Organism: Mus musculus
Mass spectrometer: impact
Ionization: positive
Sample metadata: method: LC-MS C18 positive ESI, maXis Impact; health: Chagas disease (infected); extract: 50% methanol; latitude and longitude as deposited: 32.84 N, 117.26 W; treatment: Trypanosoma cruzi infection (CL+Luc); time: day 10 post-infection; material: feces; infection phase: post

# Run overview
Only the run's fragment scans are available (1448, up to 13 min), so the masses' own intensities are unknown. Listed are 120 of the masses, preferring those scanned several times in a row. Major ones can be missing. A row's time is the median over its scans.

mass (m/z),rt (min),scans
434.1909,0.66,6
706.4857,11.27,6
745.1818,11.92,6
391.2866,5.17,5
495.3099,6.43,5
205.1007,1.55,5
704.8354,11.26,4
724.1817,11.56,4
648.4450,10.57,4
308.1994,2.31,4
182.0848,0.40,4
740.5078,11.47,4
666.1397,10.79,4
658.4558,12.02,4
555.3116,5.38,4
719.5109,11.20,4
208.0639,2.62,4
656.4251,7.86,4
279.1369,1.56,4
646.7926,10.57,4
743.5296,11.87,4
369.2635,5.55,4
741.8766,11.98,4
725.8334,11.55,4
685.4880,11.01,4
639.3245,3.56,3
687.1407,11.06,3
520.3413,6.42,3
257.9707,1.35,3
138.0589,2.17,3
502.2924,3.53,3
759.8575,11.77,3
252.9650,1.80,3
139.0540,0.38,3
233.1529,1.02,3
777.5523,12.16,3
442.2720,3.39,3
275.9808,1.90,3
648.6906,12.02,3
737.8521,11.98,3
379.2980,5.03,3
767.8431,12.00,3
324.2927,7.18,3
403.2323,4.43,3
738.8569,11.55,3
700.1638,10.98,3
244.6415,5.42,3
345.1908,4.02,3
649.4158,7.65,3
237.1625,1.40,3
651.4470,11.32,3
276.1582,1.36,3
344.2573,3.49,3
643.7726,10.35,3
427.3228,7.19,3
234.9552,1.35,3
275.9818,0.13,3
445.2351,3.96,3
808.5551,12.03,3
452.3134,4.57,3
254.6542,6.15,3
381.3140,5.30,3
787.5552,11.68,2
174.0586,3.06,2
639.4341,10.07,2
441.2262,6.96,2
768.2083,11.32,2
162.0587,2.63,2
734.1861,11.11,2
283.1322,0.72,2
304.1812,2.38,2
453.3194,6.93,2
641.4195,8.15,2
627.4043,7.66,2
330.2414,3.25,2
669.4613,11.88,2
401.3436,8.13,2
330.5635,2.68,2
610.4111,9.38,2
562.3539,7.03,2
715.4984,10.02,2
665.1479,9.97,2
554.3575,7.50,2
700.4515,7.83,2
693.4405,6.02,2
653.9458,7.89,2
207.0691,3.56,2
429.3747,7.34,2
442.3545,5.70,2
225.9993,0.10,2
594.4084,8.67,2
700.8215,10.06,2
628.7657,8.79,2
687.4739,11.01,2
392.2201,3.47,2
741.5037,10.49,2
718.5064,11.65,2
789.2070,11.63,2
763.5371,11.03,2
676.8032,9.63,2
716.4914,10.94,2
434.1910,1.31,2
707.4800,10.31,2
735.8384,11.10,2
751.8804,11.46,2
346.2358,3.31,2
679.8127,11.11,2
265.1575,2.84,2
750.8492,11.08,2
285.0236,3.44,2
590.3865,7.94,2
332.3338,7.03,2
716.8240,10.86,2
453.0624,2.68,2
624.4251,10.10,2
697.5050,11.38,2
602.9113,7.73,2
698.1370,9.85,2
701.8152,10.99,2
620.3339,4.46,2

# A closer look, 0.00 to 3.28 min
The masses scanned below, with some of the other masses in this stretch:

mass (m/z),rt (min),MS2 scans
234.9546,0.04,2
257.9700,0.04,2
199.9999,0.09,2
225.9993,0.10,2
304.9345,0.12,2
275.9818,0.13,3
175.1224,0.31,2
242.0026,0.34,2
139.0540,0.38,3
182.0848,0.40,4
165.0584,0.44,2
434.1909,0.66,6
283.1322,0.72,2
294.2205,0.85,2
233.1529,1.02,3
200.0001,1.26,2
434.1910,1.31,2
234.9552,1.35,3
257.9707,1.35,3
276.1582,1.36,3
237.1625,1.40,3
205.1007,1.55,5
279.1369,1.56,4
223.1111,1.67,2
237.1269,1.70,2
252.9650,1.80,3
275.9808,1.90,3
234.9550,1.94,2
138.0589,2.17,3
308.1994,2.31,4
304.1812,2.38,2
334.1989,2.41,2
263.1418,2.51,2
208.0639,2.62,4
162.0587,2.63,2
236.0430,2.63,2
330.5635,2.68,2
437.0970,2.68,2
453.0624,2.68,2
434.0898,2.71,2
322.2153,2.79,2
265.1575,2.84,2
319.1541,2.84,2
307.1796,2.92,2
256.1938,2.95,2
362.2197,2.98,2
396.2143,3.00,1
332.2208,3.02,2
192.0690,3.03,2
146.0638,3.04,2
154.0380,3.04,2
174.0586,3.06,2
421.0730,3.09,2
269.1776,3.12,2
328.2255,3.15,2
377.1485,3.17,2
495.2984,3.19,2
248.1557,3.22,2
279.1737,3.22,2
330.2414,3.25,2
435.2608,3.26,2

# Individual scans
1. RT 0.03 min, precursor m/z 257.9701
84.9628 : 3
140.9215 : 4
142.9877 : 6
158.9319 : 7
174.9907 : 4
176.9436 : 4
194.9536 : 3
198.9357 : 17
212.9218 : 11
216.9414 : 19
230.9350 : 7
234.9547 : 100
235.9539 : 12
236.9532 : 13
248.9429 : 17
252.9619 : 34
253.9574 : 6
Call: Reads as inorganic or metal-containing ion. (p = 0.80)

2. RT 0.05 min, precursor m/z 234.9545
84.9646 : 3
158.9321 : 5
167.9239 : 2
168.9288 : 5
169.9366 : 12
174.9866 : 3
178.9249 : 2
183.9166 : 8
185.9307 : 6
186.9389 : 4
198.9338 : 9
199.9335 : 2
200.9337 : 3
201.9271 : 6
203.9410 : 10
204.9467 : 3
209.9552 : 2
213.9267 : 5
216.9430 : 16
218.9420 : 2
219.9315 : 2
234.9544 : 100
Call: Reads as inorganic or metal-containing ion. (p = 0.80)

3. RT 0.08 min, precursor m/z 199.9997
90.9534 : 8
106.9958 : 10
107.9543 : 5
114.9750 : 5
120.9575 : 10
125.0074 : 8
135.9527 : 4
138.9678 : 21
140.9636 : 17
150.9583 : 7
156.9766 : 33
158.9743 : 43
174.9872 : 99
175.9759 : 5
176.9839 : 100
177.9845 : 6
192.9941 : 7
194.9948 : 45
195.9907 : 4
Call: Reads as inorganic or metal-containing ion. (p = 0.80)

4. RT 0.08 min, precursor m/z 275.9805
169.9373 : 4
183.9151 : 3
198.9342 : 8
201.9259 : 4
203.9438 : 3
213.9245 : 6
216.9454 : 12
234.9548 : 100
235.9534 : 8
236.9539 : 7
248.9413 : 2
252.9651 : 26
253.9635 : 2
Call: Reads as inorganic or metal-containing ion. (p = 0.80)

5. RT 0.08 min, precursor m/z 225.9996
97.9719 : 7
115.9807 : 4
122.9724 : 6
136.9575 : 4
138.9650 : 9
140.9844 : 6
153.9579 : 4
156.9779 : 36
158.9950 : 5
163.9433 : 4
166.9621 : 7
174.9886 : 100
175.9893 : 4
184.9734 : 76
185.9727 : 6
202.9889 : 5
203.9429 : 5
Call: Reads as inorganic or metal-containing ion. (p = 0.80)

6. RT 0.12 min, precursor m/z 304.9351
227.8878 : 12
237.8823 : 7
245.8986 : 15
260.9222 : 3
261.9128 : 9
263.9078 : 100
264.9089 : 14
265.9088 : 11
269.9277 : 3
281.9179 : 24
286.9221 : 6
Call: Reads as inorganic or metal-containing ion. (p = 0.80)

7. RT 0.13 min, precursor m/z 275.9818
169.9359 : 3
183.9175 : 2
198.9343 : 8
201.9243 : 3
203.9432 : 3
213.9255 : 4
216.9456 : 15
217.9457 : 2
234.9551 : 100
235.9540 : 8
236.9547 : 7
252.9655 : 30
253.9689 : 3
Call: Reads as inorganic or metal-containing ion. (p = 0.80)

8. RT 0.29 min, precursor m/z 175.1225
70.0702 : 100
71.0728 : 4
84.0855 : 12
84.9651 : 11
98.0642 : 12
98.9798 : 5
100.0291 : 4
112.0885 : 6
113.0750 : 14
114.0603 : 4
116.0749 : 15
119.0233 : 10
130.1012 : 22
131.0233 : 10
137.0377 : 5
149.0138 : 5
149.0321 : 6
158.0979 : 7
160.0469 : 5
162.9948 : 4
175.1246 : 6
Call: Losses from the precursor: CH3NO to 130.1012. No confident formula. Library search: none.

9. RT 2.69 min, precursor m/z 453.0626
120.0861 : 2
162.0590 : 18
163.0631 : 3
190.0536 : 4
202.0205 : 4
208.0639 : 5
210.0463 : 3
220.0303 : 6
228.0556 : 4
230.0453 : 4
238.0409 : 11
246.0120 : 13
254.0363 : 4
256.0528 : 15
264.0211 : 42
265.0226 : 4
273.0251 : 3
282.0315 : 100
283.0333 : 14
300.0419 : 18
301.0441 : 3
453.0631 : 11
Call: Tentative formulas, best first: C18H17N2O10S+, score 0.27. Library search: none.

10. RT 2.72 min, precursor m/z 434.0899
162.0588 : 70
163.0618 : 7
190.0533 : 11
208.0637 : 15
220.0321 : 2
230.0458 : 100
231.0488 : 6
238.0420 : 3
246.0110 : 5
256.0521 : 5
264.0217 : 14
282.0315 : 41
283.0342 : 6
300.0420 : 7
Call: Tentative formulas, best first: C15H20N3O10S+, score 0.22. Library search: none.

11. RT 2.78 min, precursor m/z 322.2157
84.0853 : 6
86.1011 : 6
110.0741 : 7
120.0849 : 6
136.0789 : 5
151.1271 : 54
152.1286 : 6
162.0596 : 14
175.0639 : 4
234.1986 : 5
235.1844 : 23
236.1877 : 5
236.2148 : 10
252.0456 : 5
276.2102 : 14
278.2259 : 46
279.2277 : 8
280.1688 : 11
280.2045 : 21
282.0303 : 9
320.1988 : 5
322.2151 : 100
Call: Losses from the precursor: C2H2O to 280.2045, C3H6 to 280.1688, CO2 to 278.2259, CH2O2 to 276.2102. No confident formula. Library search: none.

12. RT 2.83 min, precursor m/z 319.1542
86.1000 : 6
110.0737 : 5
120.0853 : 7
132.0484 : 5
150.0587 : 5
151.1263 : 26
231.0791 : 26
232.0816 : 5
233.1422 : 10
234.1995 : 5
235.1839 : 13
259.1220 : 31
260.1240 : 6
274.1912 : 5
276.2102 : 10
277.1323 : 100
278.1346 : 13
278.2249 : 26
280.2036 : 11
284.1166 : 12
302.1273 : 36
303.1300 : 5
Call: Tentative composition C14H19N6O3+. This scan alone may not settle the call. (p = 0.72).
Annotated peaks: 302.1273 = C14H16N5O3+ loss of NH3; 284.1166 = C14H14N5O2+ loss of H2O + NH3; 277.1323 = C13H17N4O3+ loss of CH2N2; 259.1220 = C13H15N4O2+ loss of CH4N2O; 233.1422 = C12H17N4O+ loss of C2H2N2O2; 231.0791 = C12H11N2O3+ loss of C2H8N4

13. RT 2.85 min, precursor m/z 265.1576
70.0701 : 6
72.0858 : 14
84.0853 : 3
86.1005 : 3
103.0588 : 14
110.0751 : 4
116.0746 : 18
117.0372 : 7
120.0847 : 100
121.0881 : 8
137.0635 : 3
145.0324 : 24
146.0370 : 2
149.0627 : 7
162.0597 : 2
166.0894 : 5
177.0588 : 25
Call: C14H21N2O3+; most likely C14H20N2O3 as [M+H]+. No structure assigned. Some main peaks are unassigned, so the spectrum may be mixed.

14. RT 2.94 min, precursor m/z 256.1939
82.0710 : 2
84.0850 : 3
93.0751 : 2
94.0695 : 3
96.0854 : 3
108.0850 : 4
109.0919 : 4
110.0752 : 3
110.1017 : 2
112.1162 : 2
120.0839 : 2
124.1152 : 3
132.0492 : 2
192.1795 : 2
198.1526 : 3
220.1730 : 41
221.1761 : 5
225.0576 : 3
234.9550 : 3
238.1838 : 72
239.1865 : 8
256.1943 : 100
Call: Tentative composition C14H26NO3+. This scan alone may not settle the call.

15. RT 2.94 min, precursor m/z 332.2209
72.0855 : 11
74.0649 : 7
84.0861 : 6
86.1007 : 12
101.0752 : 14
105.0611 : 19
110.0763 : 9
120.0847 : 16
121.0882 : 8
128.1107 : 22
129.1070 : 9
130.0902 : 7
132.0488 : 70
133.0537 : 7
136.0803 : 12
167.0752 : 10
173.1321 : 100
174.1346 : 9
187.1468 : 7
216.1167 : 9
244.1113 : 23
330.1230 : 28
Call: C15H30N3O5+; most likely C15H29N3O5 as [M+H]+. No structure assigned. Some main peaks are unassigned, so the spectrum may be mixed.

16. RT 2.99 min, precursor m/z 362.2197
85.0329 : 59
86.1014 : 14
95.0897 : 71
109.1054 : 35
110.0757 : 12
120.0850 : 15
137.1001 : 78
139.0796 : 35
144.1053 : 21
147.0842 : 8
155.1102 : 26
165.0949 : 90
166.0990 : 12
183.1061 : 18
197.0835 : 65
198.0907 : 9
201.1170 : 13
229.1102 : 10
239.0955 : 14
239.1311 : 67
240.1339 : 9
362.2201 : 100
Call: Tentative composition C17H32NO7+. Some main peaks are unassigned, so the spectrum may be mixed.

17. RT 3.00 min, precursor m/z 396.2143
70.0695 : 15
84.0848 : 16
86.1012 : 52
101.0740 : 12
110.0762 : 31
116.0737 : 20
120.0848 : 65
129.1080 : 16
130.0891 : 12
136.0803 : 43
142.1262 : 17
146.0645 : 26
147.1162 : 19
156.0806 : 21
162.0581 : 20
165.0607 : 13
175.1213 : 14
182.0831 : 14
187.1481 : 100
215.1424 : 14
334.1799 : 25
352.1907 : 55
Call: Tentatively Leu-Thr-Tyr, CC(C)CC(N)C(=O)NC(C(=O)NC(Cc1ccc(O)cc1)C(=O)O)C(C)O or a related isomer (C19H29N3O6, [M+H]+).

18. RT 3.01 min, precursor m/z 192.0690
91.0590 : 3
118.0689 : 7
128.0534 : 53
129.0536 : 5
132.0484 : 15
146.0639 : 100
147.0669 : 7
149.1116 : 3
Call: [M+H]+ of C7H13NO3S; best candidate, uncertain: N-acetyl-dl-methionine, CSCCC(NC(C)=O)C(=O)O. (p = 0.52). Class: Carboxylic acids and derivatives.
Possible structures for C7H13NO3S [M+H]+ (probability): N-acetyl-dl-methionine, CSCCC(NC(C)=O)C(=O)O, p=0.52; CC(=O)CNC(CCS)C(=O)O, p=0.05; something else, p=0.43
Annotated peaks: 146.0639 = C6H12NOS+ loss of CH2O2; 132.0484 = C5H10NOS+ loss of C2H4O2; 128.0534 = C6H10NS+ loss of CH2O2 + H2O; 118.0689 = C5H12NS+ loss of C2H2O3

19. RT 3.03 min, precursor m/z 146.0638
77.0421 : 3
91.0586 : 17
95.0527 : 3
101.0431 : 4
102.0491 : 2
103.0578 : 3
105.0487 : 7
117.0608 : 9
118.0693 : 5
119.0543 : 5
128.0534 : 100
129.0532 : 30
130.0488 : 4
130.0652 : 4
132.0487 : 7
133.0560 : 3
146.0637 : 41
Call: C6H12NOS+; most likely C6H11NOS as [M+H]+. No structure assigned. This scan alone may not settle the call. (p = 0.72).
Annotated peaks: 146.0637 = precursor; 132.0487 = C5H10NOS+ loss of CH2; 128.0534 = C6H10NS+ loss of H2O; 119.0543 = C5H11OS+ loss of HCN; 118.0693 = C5H12NS+ loss of CO; 91.0586 = C4H11S+ loss of C2HNO

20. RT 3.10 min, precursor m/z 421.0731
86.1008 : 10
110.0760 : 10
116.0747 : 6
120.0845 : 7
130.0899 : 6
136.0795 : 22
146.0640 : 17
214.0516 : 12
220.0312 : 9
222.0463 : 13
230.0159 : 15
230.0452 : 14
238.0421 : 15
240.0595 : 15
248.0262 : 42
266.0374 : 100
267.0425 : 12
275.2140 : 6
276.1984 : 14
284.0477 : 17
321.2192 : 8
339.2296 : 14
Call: Tentative formulas, best first: C18H17N2O8S+, score 0.09. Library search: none.

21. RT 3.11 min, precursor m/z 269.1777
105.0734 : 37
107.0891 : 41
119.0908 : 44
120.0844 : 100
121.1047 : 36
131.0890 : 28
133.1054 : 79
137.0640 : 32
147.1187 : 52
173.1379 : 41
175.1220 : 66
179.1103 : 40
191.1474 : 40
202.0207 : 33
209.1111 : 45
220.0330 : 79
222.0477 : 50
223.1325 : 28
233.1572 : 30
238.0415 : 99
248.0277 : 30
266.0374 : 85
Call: Tentative composition C15H25O4+. This scan alone may not settle the call. Some main peaks are unassigned, so the spectrum may be mixed.

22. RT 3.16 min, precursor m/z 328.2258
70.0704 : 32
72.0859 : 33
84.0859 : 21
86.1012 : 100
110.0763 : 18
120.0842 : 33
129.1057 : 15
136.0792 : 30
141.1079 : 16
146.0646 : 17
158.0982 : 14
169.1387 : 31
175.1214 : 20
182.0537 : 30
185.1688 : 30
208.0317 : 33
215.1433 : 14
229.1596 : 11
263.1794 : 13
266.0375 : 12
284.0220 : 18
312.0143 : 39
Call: Tentative composition C16H30N3O4+. This scan alone may not settle the call. Some main peaks are unassigned, so the spectrum may be mixed.

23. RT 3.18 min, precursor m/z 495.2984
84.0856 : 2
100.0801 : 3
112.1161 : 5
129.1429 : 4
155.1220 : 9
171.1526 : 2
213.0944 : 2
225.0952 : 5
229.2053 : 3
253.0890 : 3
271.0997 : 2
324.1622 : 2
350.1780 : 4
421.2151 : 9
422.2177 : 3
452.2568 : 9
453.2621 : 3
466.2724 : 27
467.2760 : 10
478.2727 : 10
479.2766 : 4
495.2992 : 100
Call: C28H39N4O4+; most likely C28H38N4O4 as [M+H]+. No structure assigned. (p = 0.77).
Possible structures for C28H38N4O4 [M+H]+ (probability): O=C1CC2NCCCNCCCCN(CCCN1)C(=O)CCc1ccc(O)c(c1)Oc1ccc2cc1 (in silico), p=0.17; something else, p=0.83
Annotated peaks: 495.2992 = precursor; 478.2727 = C28H36N3O4+ loss of NH3; 466.2724 = C27H36N3O4+ loss of CH3N; 452.2568 = C26H34N3O4+ loss of C2H5N; 421.2151 = C25H29N2O4+ loss of C3H10N2; 350.1780 = C22H24NO3+; 324.1622 = C20H22NO3+; 253.0890 = C16H13O3+

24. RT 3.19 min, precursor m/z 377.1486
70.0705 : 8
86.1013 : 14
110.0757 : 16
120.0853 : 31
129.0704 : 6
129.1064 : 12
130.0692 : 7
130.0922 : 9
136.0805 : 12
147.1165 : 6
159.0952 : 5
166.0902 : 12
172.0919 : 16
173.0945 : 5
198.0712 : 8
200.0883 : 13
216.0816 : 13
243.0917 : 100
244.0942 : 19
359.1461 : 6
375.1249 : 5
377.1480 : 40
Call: [M+H]+ of C17H20N4O6; best candidate, uncertain: Riboflavin, Cc1cc2nc3c(=O)[nH]c(=O)nc-3n(CC(O)C(O)C(O)CO)c2cc1C.

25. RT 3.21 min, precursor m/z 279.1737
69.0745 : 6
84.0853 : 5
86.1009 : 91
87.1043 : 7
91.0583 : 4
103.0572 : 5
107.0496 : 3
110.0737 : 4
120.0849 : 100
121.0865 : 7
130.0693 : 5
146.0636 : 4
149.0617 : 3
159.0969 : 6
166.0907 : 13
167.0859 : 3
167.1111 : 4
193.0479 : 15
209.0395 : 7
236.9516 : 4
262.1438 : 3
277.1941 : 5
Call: Tentative composition C15H23N2O3+. This scan alone may not settle the call. Some main peaks are unassigned, so the spectrum may be mixed.

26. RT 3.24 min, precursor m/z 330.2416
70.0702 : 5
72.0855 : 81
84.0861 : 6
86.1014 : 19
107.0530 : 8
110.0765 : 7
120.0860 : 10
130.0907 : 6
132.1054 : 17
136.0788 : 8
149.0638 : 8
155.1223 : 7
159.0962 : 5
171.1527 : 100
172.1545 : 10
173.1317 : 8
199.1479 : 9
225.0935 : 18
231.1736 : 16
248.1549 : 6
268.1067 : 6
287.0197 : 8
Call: Tentative composition C16H32N3O4+. This scan alone may not settle the call. Some main peaks are unassigned, so the spectrum may be mixed.

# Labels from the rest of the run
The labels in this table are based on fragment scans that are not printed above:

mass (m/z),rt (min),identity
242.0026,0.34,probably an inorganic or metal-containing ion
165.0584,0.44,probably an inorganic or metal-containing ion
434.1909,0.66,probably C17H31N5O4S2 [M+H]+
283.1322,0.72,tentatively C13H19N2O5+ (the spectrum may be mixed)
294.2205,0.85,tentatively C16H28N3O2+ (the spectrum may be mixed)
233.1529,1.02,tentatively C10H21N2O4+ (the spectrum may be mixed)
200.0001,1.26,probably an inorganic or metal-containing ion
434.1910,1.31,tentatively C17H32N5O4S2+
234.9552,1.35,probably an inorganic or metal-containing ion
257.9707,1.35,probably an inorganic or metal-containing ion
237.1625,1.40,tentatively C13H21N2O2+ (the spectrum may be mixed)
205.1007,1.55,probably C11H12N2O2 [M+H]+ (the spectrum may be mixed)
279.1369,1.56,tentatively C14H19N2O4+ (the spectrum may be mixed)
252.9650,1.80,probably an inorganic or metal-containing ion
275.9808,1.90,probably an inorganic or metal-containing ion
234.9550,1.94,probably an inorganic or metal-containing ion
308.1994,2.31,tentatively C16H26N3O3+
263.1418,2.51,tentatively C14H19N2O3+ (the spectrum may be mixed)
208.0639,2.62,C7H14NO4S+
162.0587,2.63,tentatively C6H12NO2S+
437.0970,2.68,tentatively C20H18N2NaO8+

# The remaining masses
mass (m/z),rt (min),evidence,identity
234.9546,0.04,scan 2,probably an inorganic or metal-containing ion
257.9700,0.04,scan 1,probably an inorganic or metal-containing ion
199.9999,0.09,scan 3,probably an inorganic or metal-containing ion
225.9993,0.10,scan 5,probably an inorganic or metal-containing ion
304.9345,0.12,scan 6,probably an inorganic or metal-containing ion
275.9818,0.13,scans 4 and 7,probably an inorganic or metal-containing ion
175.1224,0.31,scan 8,unknown
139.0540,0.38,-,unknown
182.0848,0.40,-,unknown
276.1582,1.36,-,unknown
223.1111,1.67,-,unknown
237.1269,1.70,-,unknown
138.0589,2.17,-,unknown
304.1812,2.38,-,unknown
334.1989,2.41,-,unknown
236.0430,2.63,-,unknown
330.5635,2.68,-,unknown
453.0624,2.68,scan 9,unknown
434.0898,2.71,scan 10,unknown
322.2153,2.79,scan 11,unknown
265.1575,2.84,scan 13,probably C14H20N2O3 [M+H]+ (the spectrum may be mixed)
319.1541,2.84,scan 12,tentatively C14H19N6O3+
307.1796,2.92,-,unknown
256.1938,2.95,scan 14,tentatively C14H26NO3+
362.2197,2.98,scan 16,tentatively C17H32NO7+ (the spectrum may be mixed)
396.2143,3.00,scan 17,"tentatively Leu-Thr-Tyr or an isomer, C19H29N3O6 [M+H]+"
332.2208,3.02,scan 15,probably C15H29N3O5 [M+H]+ (the spectrum may be mixed)
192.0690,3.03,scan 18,"tentatively N-acetyl-dl-methionine, C7H13NO3S [M+H]+"
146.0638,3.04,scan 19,probably C6H11NOS [M+H]+
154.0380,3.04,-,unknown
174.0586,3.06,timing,probably [M+H-H2O]+ of the molecule that gives 192.0690 (tentatively N-acetyl-dl-methionine)
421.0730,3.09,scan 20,unknown
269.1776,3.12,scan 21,tentatively C15H25O4+ (the spectrum may be mixed)
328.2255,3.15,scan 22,tentatively C16H30N3O4+ (the spectrum may be mixed)
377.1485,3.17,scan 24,"tentatively Riboflavin, C17H20N4O6 [M+H]+"
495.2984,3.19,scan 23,probably C28H38N4O4 [M+H]+
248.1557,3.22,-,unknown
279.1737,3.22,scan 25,tentatively C15H23N2O3+ (the spectrum may be mixed)
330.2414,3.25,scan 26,tentatively C16H32N3O4+ (the spectrum may be mixed)
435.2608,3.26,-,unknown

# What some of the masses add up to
- At 3.03 min, 2 masses probably come from one molecule, tentatively N-acetyl-dl-methionine (C7H13NO3S): 192.0690 [M+H]+ and 174.0586 [M+H-H2O]+.